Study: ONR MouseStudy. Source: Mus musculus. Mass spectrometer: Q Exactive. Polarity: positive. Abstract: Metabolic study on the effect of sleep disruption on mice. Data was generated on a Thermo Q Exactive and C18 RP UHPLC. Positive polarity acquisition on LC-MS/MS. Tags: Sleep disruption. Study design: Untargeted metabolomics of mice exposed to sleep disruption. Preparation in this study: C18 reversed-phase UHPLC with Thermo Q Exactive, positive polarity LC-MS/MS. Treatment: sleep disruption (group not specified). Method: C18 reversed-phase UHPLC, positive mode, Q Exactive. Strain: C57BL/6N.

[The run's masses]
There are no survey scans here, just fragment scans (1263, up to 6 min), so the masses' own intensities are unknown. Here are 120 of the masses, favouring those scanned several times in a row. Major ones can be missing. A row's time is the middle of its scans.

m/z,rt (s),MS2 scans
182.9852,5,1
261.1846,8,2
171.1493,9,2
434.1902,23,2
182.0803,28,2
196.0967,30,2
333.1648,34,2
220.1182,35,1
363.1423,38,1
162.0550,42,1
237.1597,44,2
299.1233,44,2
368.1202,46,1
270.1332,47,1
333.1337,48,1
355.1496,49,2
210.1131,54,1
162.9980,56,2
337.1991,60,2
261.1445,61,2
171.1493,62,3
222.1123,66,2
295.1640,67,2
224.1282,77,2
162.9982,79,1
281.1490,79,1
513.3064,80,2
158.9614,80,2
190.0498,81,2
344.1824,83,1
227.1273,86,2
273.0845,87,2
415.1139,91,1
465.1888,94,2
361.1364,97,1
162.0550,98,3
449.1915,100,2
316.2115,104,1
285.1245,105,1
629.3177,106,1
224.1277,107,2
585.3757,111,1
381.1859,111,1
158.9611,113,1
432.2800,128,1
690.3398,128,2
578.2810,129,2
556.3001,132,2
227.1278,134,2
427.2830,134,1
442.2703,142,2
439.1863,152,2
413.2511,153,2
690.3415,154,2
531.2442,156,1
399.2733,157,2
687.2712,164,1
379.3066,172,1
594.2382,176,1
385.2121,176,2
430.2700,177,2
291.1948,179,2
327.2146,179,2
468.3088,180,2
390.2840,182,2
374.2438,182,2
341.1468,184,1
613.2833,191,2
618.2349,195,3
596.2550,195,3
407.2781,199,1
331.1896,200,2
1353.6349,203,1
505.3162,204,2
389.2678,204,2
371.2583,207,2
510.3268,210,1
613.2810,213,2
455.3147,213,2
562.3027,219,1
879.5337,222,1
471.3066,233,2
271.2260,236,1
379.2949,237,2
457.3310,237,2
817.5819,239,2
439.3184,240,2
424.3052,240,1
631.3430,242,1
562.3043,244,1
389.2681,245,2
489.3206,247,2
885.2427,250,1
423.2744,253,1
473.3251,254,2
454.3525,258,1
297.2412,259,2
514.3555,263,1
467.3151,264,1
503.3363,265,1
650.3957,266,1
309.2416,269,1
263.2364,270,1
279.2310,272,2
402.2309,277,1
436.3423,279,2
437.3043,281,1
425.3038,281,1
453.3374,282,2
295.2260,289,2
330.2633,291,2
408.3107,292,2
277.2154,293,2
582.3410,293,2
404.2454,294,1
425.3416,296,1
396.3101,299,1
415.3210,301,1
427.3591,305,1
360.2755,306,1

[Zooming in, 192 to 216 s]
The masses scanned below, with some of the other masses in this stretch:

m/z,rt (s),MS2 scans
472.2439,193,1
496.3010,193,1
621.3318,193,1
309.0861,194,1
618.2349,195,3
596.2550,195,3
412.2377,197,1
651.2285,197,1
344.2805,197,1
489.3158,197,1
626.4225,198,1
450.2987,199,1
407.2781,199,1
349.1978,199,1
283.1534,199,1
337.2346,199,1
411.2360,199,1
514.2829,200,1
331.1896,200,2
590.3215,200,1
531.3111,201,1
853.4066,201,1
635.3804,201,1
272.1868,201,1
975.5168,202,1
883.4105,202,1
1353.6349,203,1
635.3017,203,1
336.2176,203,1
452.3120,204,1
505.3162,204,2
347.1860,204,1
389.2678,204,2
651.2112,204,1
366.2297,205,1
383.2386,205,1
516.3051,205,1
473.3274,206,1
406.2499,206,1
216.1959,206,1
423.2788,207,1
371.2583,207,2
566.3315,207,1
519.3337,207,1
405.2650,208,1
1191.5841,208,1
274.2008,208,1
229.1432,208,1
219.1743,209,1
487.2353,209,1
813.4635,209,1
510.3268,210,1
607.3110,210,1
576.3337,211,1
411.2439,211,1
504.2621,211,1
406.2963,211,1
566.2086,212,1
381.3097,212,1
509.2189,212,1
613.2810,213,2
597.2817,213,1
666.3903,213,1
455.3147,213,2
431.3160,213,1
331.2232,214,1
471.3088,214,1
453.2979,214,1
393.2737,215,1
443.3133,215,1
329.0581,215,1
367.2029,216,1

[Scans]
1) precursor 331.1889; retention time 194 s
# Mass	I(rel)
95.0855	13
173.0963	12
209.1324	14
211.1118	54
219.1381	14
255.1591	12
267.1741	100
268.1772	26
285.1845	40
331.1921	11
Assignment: Likely formula C20H26O4 ([M+H]+, ion C20H27O4+).
Structure candidates for C20H26O4 [M+H]+, most likely first:
  15-Hydroxy-7-oxodehydroabietic acid, CC(C)(O)c1ccc2c(c1)C(=O)CC1C(C)(C(=O)O)CCCC21C 0.34
  C=C1C(=O)C23CCC4C(C)(C(=O)O)CCCC4(C)C2=CCC1(O)C3 0.09
  C=C(CO)c1ccc2c(c1)C(O)CC1C(C)(C(=O)O)CCCC21C 0.07
  C=C1C(=O)C23CC1CC=C2C1(C)CCCC(C)(C(=O)O)C1C(O)C3 0.04
  other 0.46
Peak assignments:
  m/z 95.0855 C7H11+
  m/z 173.0963 C12H13O+
  m/z 209.1324 C16H17+
  m/z 211.1118 C15H15O+
  m/z 219.1381 C14H19O2+
  m/z 255.1591 C14H23O4+ (loss of C6H4)
  m/z 267.1741 C19H23O+ (loss of CH2O2 + H2O)
  m/z 285.1845 C19H25O2+ (loss of CH2O2)
  m/z 331.1921 C20H27O4+ (precursor)

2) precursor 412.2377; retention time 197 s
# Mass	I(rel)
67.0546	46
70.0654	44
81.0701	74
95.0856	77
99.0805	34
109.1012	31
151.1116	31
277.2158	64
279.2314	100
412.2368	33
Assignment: The ion is C18H38NO7S+.
Peak assignments:
  m/z 67.0546 C5H7+
  m/z 81.0701 C6H9+
  m/z 95.0856 C7H11+
  m/z 99.0805 C6H11O+
  m/z 109.1012 C8H13+
  m/z 151.1116 C10H15O+
  m/z 412.2368 C18H38NO7S+ (precursor)

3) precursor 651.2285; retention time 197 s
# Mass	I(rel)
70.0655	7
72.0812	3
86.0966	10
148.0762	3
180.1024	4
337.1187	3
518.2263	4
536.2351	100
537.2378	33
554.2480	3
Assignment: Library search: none. No formula scored well. By mass alone: 86.0966 C5H12N+, 70.0655 C4H8N+.

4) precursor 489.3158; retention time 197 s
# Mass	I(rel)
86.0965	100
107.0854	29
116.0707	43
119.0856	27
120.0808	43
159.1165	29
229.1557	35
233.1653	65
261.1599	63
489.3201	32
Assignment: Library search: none. Formula candidates: C24H45N2O8+ 0.12. By mass alone: 159.1165 C12H15+, 120.0808 C8H10N+, 119.0856 C9H11+, 116.0707 C5H10NO2+, 107.0854 C8H11+, 86.0965 C5H12N+. Possible markers: 120.0808 (phenylalanine immonium), 86.0965 (leucine or isoleucine immonium).

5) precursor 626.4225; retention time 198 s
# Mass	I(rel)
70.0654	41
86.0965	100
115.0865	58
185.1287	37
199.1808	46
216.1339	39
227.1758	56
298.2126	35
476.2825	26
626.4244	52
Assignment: Best ion formula, uncertain: C30H56N7O7+.
Peak assignments:
  m/z 70.0654 C4H8N+
  m/z 86.0965 C5H12N+
  m/z 115.0865 C5H11N2O+
  m/z 185.1287 C9H17N2O2+
  m/z 199.1808 C11H23N2O+
  m/z 216.1339 C9H18N3O3+
  m/z 227.1758 C12H23N2O2+
  m/z 298.2126 C15H28N3O3+
  m/z 476.2825 C19H38N7O7+
  m/z 626.4244 C30H56N7O7+ (precursor)

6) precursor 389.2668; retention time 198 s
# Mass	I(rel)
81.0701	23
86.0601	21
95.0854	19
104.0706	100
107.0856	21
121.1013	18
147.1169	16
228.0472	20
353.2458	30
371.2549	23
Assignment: The ion is C24H37O4+. Likely class: Steroids and steroid derivatives.
Peak assignments:
  m/z 81.0701 C6H9+
  m/z 95.0854 C7H11+
  m/z 107.0856 C8H11+
  m/z 121.1013 C9H13+
  m/z 147.1169 C11H15+
  m/z 353.2458 C24H33O2+ (loss of 2 H2O)

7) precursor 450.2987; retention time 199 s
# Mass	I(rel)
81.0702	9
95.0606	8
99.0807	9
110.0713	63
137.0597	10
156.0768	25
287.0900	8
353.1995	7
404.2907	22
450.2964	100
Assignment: Best ion formula, uncertain: C24H40N3O5+.
Peak assignments:
  m/z 81.0702 C6H9+
  m/z 95.0606 C5H7N2+
  m/z 99.0807 C6H11O+
  m/z 110.0713 C5H8N3+
  m/z 137.0597 C8H9O2+
  m/z 156.0768 C6H10N3O2+
  m/z 353.1995 C22H27NO3+•
  m/z 404.2907 C23H38N3O3+ (loss of CH2O2)
  m/z 450.2964 C24H40N3O5+ (precursor)

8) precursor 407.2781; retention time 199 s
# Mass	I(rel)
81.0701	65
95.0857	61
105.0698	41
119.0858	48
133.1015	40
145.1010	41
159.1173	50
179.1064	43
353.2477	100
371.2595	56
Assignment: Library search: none. No formula scored well. Mass differences fit 3 H2O to 353.2477. By mass alone: 159.1173 C12H15+, 145.1010 C11H13+, 133.1015 C10H13+, 119.0858 C9H11+, 105.0698 C8H9+, 95.0857 C7H11+, 81.0701 C6H9+.

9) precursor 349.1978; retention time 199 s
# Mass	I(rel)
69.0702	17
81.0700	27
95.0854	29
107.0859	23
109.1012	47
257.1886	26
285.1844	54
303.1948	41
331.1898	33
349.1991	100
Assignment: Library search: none. No formula scored well. By mass alone: 109.1012 C8H13+, 107.0859 C8H11+, 95.0854 C7H11+, 81.0700 C6H9+, 69.0702 C5H9+.

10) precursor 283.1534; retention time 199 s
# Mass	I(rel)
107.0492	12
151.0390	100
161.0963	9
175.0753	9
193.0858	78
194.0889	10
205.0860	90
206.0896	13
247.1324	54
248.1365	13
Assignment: Likely formula C15H22O5 ([M+H]+, ion C15H23O5+).
Peak assignments:
  m/z 107.0492 C7H7O+
  m/z 151.0390 C8H7O3+
  m/z 161.0963 C11H13O+
  m/z 193.0858 C11H13O3+ (loss of C4H10O2)
  m/z 205.0860 C12H13O3+
  m/z 247.1324 C15H19O3+ (loss of 2 H2O)

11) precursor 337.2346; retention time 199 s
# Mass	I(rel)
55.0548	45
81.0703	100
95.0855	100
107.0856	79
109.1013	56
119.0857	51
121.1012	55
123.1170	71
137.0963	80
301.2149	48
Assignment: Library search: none. No formula scored well. Mass differences fit 2 H2O to 301.2149. By mass alone: 123.1170 C9H15+, 121.1012 C9H13+, 119.0857 C9H11+, 109.1013 C8H13+, 107.0856 C8H11+, 95.0855 C7H11+, 81.0703 C6H9+, 55.0548 C4H7+.

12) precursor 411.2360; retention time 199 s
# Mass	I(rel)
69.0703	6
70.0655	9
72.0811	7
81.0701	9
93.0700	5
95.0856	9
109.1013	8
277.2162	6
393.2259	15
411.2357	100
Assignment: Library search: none. No formula scored well. Mass differences fit H2O to 393.2259. By mass alone: 109.1013 C8H13+, 95.0856 C7H11+, 93.0700 C7H9+, 81.0701 C6H9+, 72.0811 C4H10N+, 70.0655 C4H8N+, 69.0703 C5H9+. Possible markers: 70.0655 (proline immonium).

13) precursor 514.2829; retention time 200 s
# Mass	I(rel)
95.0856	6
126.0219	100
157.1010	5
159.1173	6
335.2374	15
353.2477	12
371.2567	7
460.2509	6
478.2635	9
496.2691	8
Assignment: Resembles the [M+H-H2O]+ spectrum of taurohyocholic acid (CC(CCC(=O)NCCS(=O)(=O)O)C1CCC2C3C(O)C(O)C4CC(O)CCC4(C)C3CCC12C, m/z 498.2884); the precursor differs by +O. That gives C26H44NO7S+. The formula is firmer than the structure.
Peak assignments:
  m/z 95.0856 C7H11+
  m/z 126.0219 C2H8NO3S+
  m/z 159.1173 C12H15+
  m/z 335.2374 C24H31O+
  m/z 353.2477 C24H33O2+
  m/z 371.2567 C24H35O3+
  m/z 478.2635 C26H40NO5S+ (loss of 2 H2O)

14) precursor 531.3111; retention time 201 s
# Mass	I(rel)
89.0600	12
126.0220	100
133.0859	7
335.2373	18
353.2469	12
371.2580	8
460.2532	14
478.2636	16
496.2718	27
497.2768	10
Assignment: Best ion formula, uncertain: C26H47N2O7S+.
Structure candidates for C26H43NO7S [M+NH4]+, most likely first:
  CC(CCC(=O)NCCS(=O)(=O)O)C1CCC2C3C(=O)C(O)C4CC(O)CCC4(C)C3CCC12C (in silico) 0.14
  other 0.86
Peak assignments:
  m/z 126.0220 C2H8NO3S+
  m/z 371.2580 C24H35O3+
  m/z 460.2532 C26H38NO4S+
  m/z 478.2636 C26H40NO5S+ (loss of 2 H2O + NH3)
  m/z 496.2718 C26H42NO6S+ (loss of H2O + NH3)

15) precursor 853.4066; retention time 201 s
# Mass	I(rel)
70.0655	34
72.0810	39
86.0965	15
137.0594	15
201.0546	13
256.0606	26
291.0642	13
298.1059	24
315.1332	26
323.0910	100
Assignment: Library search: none. No formula scored well. By mass alone: 86.0965 C5H12N+, 72.0810 C4H10N+, 70.0655 C4H8N+. Possible markers: 86.0965 (leucine or isoleucine immonium), 70.0655 (proline immonium).

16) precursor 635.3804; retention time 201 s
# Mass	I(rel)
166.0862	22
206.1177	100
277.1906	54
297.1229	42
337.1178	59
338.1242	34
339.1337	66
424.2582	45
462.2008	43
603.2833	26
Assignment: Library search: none. No formula scored well.

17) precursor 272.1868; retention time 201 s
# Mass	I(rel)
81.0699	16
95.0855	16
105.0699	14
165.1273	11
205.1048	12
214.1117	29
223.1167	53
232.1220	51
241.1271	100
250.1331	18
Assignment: Likely formula C14H22O4 ([M+NH4]+, ion C14H26NO4+). Some main peaks are unassigned, so the spectrum may be mixed.

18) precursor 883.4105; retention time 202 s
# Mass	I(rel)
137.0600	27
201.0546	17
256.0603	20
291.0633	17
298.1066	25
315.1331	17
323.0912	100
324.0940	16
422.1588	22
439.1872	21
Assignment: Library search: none. No formula scored well.

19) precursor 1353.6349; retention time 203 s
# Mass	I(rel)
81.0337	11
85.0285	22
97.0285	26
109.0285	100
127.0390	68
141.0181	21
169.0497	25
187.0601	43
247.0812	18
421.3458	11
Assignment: Best ion formula, uncertain: C63H101O31+.
Peak assignments:
  m/z 81.0337 C5H5O+
  m/z 85.0285 C4H5O2+
  m/z 97.0285 C5H5O2+
  m/z 109.0285 C6H5O2+
  m/z 127.0390 C6H7O3+
  m/z 141.0181 C6H5O4+
  m/z 169.0497 C8H9O4+
  m/z 187.0601 C8H11O5+
  m/z 247.0812 C10H15O7+
  m/z 421.3458 C30H45O+

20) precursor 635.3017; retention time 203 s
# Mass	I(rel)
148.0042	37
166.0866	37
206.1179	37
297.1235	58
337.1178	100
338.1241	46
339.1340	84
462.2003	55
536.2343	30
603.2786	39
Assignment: Likely formula C34H42N4O8 ([M+H]+, ion C34H43N4O8+).
Structure candidates for C34H42N4O8 [M+H]+, most likely first:
  CCC1=C(C)C(Cc2[nH]c(C3c4[nH]c(CC5NC(=O)C(C)=C5CCO)c(C)c4C(=O)C3C(=O)OC)c(CCC(=O)O)c2C)NC1=O (in silico) 0.12
  other 0.88
Peak assignments:
  m/z 166.0866 C9H12NO2+
  m/z 206.1179 C12H16NO2+
  m/z 297.1235 C17H17N2O3+
  m/z 337.1178 C19H17N2O4+
  m/z 339.1340 C19H19N2O4+
  m/z 536.2343 C33H32N2O5+•
  m/z 603.2786 C33H39N4O7+ (loss of CH4O)

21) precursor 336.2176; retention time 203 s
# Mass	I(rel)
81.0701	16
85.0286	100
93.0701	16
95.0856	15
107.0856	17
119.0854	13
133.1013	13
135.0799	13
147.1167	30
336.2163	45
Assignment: Best ion formula, uncertain: C19H30NO4+.
Peak assignments:
  m/z 81.0701 C6H9+
  m/z 85.0286 C4H5O2+
  m/z 93.0701 C7H9+
  m/z 95.0856 C7H11+
  m/z 107.0856 C8H11+
  m/z 119.0854 C9H11+
  m/z 133.1013 C10H13+
  m/z 135.0799 C9H11O+
  m/z 147.1167 C11H15+
  m/z 336.2163 C19H30NO4+ (precursor)

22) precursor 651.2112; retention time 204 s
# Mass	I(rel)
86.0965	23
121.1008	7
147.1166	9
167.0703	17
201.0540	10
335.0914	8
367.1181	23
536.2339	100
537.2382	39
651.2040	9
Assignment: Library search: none. No formula scored well. By mass alone: 147.1166 C11H15+, 121.1008 C9H13+, 86.0965 C5H12N+. Possible markers: 86.0965 (leucine or isoleucine immonium).

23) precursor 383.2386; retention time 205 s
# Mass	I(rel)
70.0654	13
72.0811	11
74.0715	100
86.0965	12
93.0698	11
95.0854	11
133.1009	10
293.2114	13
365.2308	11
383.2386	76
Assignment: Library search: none. Formula candidates: C17H31N6O4+ 0.31. By mass alone: 133.1009 C10H13+, 95.0854 C7H11+, 93.0698 C7H9+, 86.0965 C5H12N+, 74.0715 C2H8N3+, 72.0811 C4H10N+, 70.0654 C4H8N+.

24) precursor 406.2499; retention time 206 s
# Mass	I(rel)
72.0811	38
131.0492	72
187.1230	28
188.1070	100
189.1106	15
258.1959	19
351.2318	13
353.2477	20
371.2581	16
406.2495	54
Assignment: [M+H]+ of C25H31N3O2; a weak lead is Maytenine, O=C(C=Cc1ccccc1)NCCCCNCCCNC(=O)C=Cc1ccccc1 or something close to it.
Structure candidates for C25H31N3O2 [M+H]+, most likely first:
  Maytenine, O=C(C=Cc1ccccc1)NCCCCNCCCNC(=O)C=Cc1ccccc1 0.40
  O=C1CC(c2ccccc2)NCCCN(C(=O)C=Cc2ccccc2)CCCCN1 0.10
  Celacinnine, O=C(C=Cc1ccccc1)N1CCCCNC(c2ccccc2)CC(O)=NCCC1 0.04
  other 0.46
Peak assignments:
  m/z 72.0811 C4H10N+
  m/z 131.0492 C9H7O+
  m/z 187.1230 C12H15N2+
  m/z 188.1070 C12H14NO+
  m/z 258.1959 C16H24N3+
  m/z 351.2318 C24H31O2+ (loss of CHN3)
  m/z 353.2477 C22H31N3O+•
  m/z 406.2495 C25H32N3O2+ (precursor)

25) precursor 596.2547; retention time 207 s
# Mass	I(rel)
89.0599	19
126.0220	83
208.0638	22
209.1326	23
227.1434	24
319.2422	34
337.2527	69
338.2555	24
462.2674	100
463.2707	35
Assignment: [M+H]+ of C26H45NO10S2; a weak lead is 3-Sulfocholyltaurine, CC(CCC(=O)NCCS(=O)(=O)O)C1CCC2C3C(O)CC4CC(OS(=O)(=O)O)CCC4(C)C3CC(O)C12C or something close to it.
Structure candidates for C26H45NO10S2 [M+H]+, most likely first:
  3-Sulfocholyltaurine, CC(CCC(=O)NCCS(=O)(=O)O)C1CCC2C3C(O)CC4CC(OS(=O)(=O)O)CCC4(C)C3CC(O)C12C 0.40
  CC(CCC(=O)NCCS(=O)(=O)O)C1CCC2C3C(OS(=O)(=O)O)CC4CC(O)CCC4(C)C3CC(O)C12C 0.13
  CC(CCC(=O)NCCS(=O)(=O)O)C1CCC2C3C(OS(=O)(=O)O)C(O)C4CC(O)CCC4(C)C3CCC12C 0.06
  other 0.41
Peak assignments:
  m/z 89.0599 C4H9O2+
  m/z 126.0220 C2H8NO3S+
  m/z 208.0638 C7H14NO4S+
  m/z 209.1326 C16H17+
  m/z 227.1434 C16H19O+
  m/z 319.2422 C24H31+
  m/z 337.2527 C24H33O+
  m/z 462.2674 C22H40NO9+

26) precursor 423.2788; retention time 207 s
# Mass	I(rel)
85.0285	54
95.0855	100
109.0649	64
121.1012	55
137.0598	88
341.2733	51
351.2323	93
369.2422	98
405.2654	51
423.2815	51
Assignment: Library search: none. Formula candidates: C22H39N4O2S+ 0.08. By mass alone: 121.1012 C9H13+, 95.0855 C7H11+, 85.0285 C4H5O2+.

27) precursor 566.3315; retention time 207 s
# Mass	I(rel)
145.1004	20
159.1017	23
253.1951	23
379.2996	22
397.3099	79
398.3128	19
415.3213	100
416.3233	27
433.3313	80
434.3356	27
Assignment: Best ion formula, uncertain: C27H52NO9S+.

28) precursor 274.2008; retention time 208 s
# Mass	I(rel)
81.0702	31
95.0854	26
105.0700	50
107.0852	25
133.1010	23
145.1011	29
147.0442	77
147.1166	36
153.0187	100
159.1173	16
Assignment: Best ion formula, uncertain: C14H28NO4+.
Peak assignments:
  m/z 81.0702 C6H9+
  m/z 95.0854 C7H11+
  m/z 105.0700 C8H9+
  m/z 107.0852 C8H11+
  m/z 133.1010 C10H13+
  m/z 145.1011 C11H13+
  m/z 147.1166 C11H15+
  m/z 159.1173 C12H15+

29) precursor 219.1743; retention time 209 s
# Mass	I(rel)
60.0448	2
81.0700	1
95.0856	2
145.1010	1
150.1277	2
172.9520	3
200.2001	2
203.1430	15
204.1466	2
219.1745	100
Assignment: The ion is C15H23O+. A better scan would help confirm this.
Structure candidates for C15H22O [M+H]+, most likely first:
  Buddledin C, C=C1CCC=C(C)C(=O)CC2C1CC2(C)C 0.06
  Nootkatone, C=C(C)C1CCC2=CC(=O)CC(C)C2(C)C1 0.05
  Solavetivone, C=C(C)C1CCC2(C1)C(C)=CC(=O)CC2C 0.03
  other 0.86
Peak assignments:
  m/z 81.0700 C6H9+
  m/z 95.0856 C7H11+
  m/z 145.1010 C11H13+ (loss of C4H10O)
  m/z 203.1430 C14H19O+ (loss of CH4)
  m/z 219.1745 C15H23O+ (precursor)

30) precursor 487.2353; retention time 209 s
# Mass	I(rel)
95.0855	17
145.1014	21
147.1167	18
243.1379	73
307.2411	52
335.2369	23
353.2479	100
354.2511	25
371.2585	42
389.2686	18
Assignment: Likely formula C24H38O8S ([M+H]+, ion C24H39O8S+). Likely class: Steroids and steroid derivatives.
Peak assignments:
  m/z 95.0855 C7H11+
  m/z 145.1014 C11H13+
  m/z 147.1167 C11H15+
  m/z 243.1379 C16H19O2+
  m/z 307.2411 C23H31+
  m/z 389.2686 C24H37O4+ (loss of H2O4S)

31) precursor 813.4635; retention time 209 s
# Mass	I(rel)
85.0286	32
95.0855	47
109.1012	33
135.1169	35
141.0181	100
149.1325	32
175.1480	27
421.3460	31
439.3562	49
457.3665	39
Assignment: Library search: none. No formula scored well. By mass alone: 149.1325 C11H17+, 135.1169 C10H15+, 109.1012 C8H13+, 95.0855 C7H11+, 85.0286 C4H5O2+.

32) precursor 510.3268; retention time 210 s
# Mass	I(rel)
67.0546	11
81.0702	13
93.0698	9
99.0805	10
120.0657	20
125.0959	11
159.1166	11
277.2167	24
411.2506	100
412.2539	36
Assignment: The ion is C24H48NO10+. A better scan would help confirm this.
Peak assignments:
  m/z 67.0546 C5H7+
  m/z 81.0702 C6H9+
  m/z 93.0698 C7H9+
  m/z 99.0805 C6H11O+
  m/z 125.0959 C8H13O+
  m/z 159.1166 C12H15+
  m/z 277.2167 C18H29O2+

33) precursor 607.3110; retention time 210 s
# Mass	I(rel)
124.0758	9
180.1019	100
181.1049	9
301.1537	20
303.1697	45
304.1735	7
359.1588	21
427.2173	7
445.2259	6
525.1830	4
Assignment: Likely formula C33H42N4O7 ([M+H]+, ion C33H43N4O7+).
Peak assignments:
  m/z 124.0758 C7H10NO+
  m/z 180.1019 C10H14NO2+
  m/z 301.1537 C17H21N2O3+
  m/z 303.1697 C17H23N2O3+
  m/z 359.1588 C19H23N2O5+

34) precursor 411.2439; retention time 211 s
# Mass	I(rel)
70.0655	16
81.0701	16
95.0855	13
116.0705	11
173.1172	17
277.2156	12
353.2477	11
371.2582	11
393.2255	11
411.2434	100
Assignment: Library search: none. No formula scored well. By mass alone: 116.0705 C5H10NO2+, 95.0855 C7H11+, 81.0701 C6H9+, 70.0655 C4H8N+. Possible markers: 70.0655 (proline immonium).

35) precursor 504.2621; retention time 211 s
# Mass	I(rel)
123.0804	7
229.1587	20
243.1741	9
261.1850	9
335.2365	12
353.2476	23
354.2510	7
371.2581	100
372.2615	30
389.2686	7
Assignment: Appears at about the same time as scan 30, and together they fit one molecule, C24H38O8S, as [M+H]+ there and [M+NH4]+ here. That would make the ion C24H42NO8S+.

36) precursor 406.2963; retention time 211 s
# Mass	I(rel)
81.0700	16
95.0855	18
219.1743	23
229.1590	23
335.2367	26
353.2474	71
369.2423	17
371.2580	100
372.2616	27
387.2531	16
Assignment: Likely formula C24H36O4 ([M+NH4]+, ion C24H40NO4+). A better scan would help confirm this.
Structure candidates for C24H36O4 [M+NH4]+, most likely first:
  3,12-Diketocholanic acid, CC(CCC(=O)O)C1CCC2C3CCC4CC(=O)CCC4(C)C3CC(=O)C12C 0.36
  3,6-Diketocholanic acid, CC(CCC(=O)O)C1CCC2C3CC(=O)C4CC(=O)CCC4(C)C3CCC12C 0.04
  other 0.60
Peak assignments:
  m/z 81.0700 C6H9+
  m/z 95.0855 C7H11+
  m/z 219.1743 C15H23O+
  m/z 229.1590 C16H21O+
  m/z 335.2367 C24H31O+
  m/z 353.2474 C24H33O2+ (loss of 2 H2O + NH3)
  m/z 371.2580 C24H35O3+ (loss of H2O + NH3)

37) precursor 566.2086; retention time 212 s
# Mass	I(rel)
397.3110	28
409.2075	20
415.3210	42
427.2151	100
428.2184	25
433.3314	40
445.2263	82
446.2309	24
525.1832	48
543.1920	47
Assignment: Best ion formula, uncertain: C31H33O10+. The selected precursor is its M+1 isotope peak.

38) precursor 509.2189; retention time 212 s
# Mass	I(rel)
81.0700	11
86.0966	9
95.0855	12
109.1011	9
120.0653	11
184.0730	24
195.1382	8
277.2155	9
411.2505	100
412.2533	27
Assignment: Elutes with scan 30, and the two masses fit one molecule, C24H38O8S, as [M+H]+ there and [M+Na]+ here. The ion is then C24H38NaO8S+.
Structure candidates for C24H38O8S [M+Na]+, most likely first:
  CC(CCC(=O)O)C1CCC2C3C(O)CC4CC(OS(=O)(=O)O)CCC4(C)C3CC(=O)C12C (in silico) 0.12
  CC(CCC(=O)O)C1CCC2C3C(OS(=O)(=O)O)CC4CC(=O)CCC4(C)C3CC(O)C12C 0.11
  CC(CCC(=O)O)C1CCC2C3C(=O)CC4CC(O)CCC4(C)C3CC(OS(=O)(=O)O)C12C (in silico) 0.03
  other 0.74
Peak assignments:
  m/z 81.0700 C6H9+
  m/z 95.0855 C7H11+
  m/z 109.1011 C8H13+
  m/z 195.1382 C12H19O2+
  m/z 411.2505 C24H36NaO4+ (loss of H2O4S)

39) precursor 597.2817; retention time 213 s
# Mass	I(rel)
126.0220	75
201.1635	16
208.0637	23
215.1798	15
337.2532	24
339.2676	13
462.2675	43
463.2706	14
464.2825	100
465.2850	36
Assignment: [M+NH4]+ of C26H45NO9S2; a weak lead is Taurochenodeoxycholic acid 3-sulfate, CC(CCC(=O)NCCS(=O)(=O)O)C1CCC2C3C(O)CC4CC(OS(=O)(=O)O)CCC4(C)C3CCC12C or something close to it.
Structure candidates for C26H45NO9S2 [M+NH4]+, most likely first:
  Taurochenodeoxycholic acid 3-sulfate, CC(CCC(=O)NCCS(=O)(=O)O)C1CCC2C3C(O)CC4CC(OS(=O)(=O)O)CCC4(C)C3CCC12C 0.18
  Taurochenodeoxycholic acid 7-sulfate, CC(CCC(=O)NCCS(=O)(=O)O)C1CCC2C3C(OS(=O)(=O)O)CC4CC(O)CCC4(C)C3CCC12C 0.04
  other 0.78
Peak assignments:
  m/z 126.0220 C2H8NO3S+
  m/z 201.1635 C15H21+
  m/z 208.0637 C7H14NO4S+
  m/z 215.1798 C16H23+
  m/z 339.2676 C24H35O+
  m/z 462.2675 C22H40NO9+
  m/z 464.2825 C22H42NO9+

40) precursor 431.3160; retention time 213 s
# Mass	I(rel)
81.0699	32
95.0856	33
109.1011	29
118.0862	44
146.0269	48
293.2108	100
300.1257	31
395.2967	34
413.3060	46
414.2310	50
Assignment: Likely formula C27H42O4 ([M+H]+, ion C27H43O4+).
Peak assignments:
  m/z 81.0699 C6H9+
  m/z 95.0856 C7H11+
  m/z 109.1011 C8H13+
  m/z 293.2108 C18H29O3+
  m/z 395.2967 C27H39O2+ (loss of 2 H2O)
  m/z 413.3060 C27H41O3+ (loss of H2O)

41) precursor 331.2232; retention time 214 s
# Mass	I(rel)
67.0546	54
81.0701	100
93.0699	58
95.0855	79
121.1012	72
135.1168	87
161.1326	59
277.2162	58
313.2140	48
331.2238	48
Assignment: Ion C19H32NaO3+; neutral C19H32O3, RDBE 4; structure open.
Peak assignments:
  m/z 67.0546 C5H7+
  m/z 81.0701 C6H9+
  m/z 93.0699 C7H9+
  m/z 95.0855 C7H11+
  m/z 121.1012 C9H13+
  m/z 135.1168 C10H15+
  m/z 161.1326 C12H17+
  m/z 277.2162 C18H29O2+ (loss of CH3NaO)
  m/z 313.2140 C19H30NaO2+ (loss of H2O)
  m/z 331.2238 C19H32NaO3+ (precursor)

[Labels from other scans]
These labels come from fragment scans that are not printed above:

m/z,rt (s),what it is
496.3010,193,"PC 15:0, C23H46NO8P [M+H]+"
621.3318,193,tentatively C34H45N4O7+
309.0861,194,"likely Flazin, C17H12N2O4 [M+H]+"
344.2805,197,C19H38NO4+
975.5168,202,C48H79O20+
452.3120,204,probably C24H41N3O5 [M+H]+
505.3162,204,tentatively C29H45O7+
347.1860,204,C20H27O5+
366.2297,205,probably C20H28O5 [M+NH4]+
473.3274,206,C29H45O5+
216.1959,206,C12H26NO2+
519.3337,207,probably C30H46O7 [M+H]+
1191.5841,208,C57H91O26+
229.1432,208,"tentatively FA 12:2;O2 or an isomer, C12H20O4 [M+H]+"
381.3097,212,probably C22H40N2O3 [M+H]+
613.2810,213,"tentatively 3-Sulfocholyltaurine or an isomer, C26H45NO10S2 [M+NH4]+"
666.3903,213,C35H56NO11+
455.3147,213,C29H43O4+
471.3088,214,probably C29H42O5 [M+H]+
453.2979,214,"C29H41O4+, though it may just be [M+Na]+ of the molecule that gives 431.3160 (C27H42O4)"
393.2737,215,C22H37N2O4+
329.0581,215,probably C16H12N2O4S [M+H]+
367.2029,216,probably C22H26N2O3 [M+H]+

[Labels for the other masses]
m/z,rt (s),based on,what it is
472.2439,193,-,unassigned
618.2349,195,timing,probably [M+Na]+ of the molecule that gives 596.2550 (tentatively 3-Sulfocholyltaurine or an isomer)
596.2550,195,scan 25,"tentatively 3-Sulfocholyltaurine or an isomer, C26H45NO10S2 [M+H]+"
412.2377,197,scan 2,C18H38NO7S+
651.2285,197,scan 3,unassigned
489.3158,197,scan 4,unassigned
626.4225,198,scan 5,tentatively C30H56N7O7+
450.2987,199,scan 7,tentatively C24H40N3O5+
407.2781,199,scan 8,unassigned
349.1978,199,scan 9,unassigned
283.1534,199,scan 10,probably C15H22O5 [M+H]+
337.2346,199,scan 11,unassigned
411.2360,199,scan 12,unassigned
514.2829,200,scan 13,C26H44NO7S+
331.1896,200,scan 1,probably C20H26O4 [M+H]+
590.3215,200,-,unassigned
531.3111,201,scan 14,tentatively C26H47N2O7S+
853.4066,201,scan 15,unassigned
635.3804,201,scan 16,unassigned
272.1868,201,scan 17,probably C14H22O4 [M+NH4]+ (the spectrum may be mixed)
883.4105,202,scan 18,unassigned
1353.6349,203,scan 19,tentatively C63H101O31+
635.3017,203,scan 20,probably C34H42N4O8 [M+H]+
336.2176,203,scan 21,tentatively C19H30NO4+
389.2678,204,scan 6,C24H37O4+
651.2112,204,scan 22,unassigned
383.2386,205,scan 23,unassigned
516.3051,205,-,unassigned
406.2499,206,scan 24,"tentatively Maytenine or an isomer, C25H31N3O2 [M+H]+"
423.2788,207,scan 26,unassigned
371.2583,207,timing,probably [M+H-H2O]+ of the molecule that gives 406.2963 (C24H36O4)
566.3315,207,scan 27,tentatively C27H52NO9S+
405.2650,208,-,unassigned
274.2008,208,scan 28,tentatively C14H28NO4+
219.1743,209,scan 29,probably C15H23O+
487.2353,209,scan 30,probably C24H38O8S [M+H]+
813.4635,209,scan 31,unassigned
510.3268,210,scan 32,probably C24H48NO10+
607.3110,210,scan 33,probably C33H42N4O7 [M+H]+
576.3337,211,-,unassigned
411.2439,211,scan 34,unassigned
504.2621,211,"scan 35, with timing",probably [M+NH4]+ of the molecule that gives 487.2353 (C24H38O8S)
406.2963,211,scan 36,probably C24H36O4 [M+NH4]+
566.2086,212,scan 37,perhaps an isotope peak of C31H33O10+
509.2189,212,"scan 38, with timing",probably [M+Na]+ of the molecule that gives 487.2353 (C24H38O8S)
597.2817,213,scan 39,"tentatively Taurochenodeoxycholic acid 3-sulfate or an isomer, C26H45NO9S2 [M+NH4]+"
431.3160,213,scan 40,probably C27H42O4 [M+H]+
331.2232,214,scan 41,C19H32NaO3+
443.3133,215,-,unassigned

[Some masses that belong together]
- At 195 s, 2 masses probably come from one molecule, tentatively 3-Sulfocholyltaurine or an isomer (C26H45NO10S2): 596.2550 [M+H]+ and 618.2349 [M+Na]+.
- At 209 s, 3 masses probably come from one molecule, C24H38O8S: 487.2353 [M+H]+, 509.2189 [M+Na]+ and 504.2621 [M+NH4]+.
- At 211 s, 2 masses probably come from one molecule, C24H36O4: 406.2963 [M+NH4]+ and 371.2583 [M+H-H2O]+.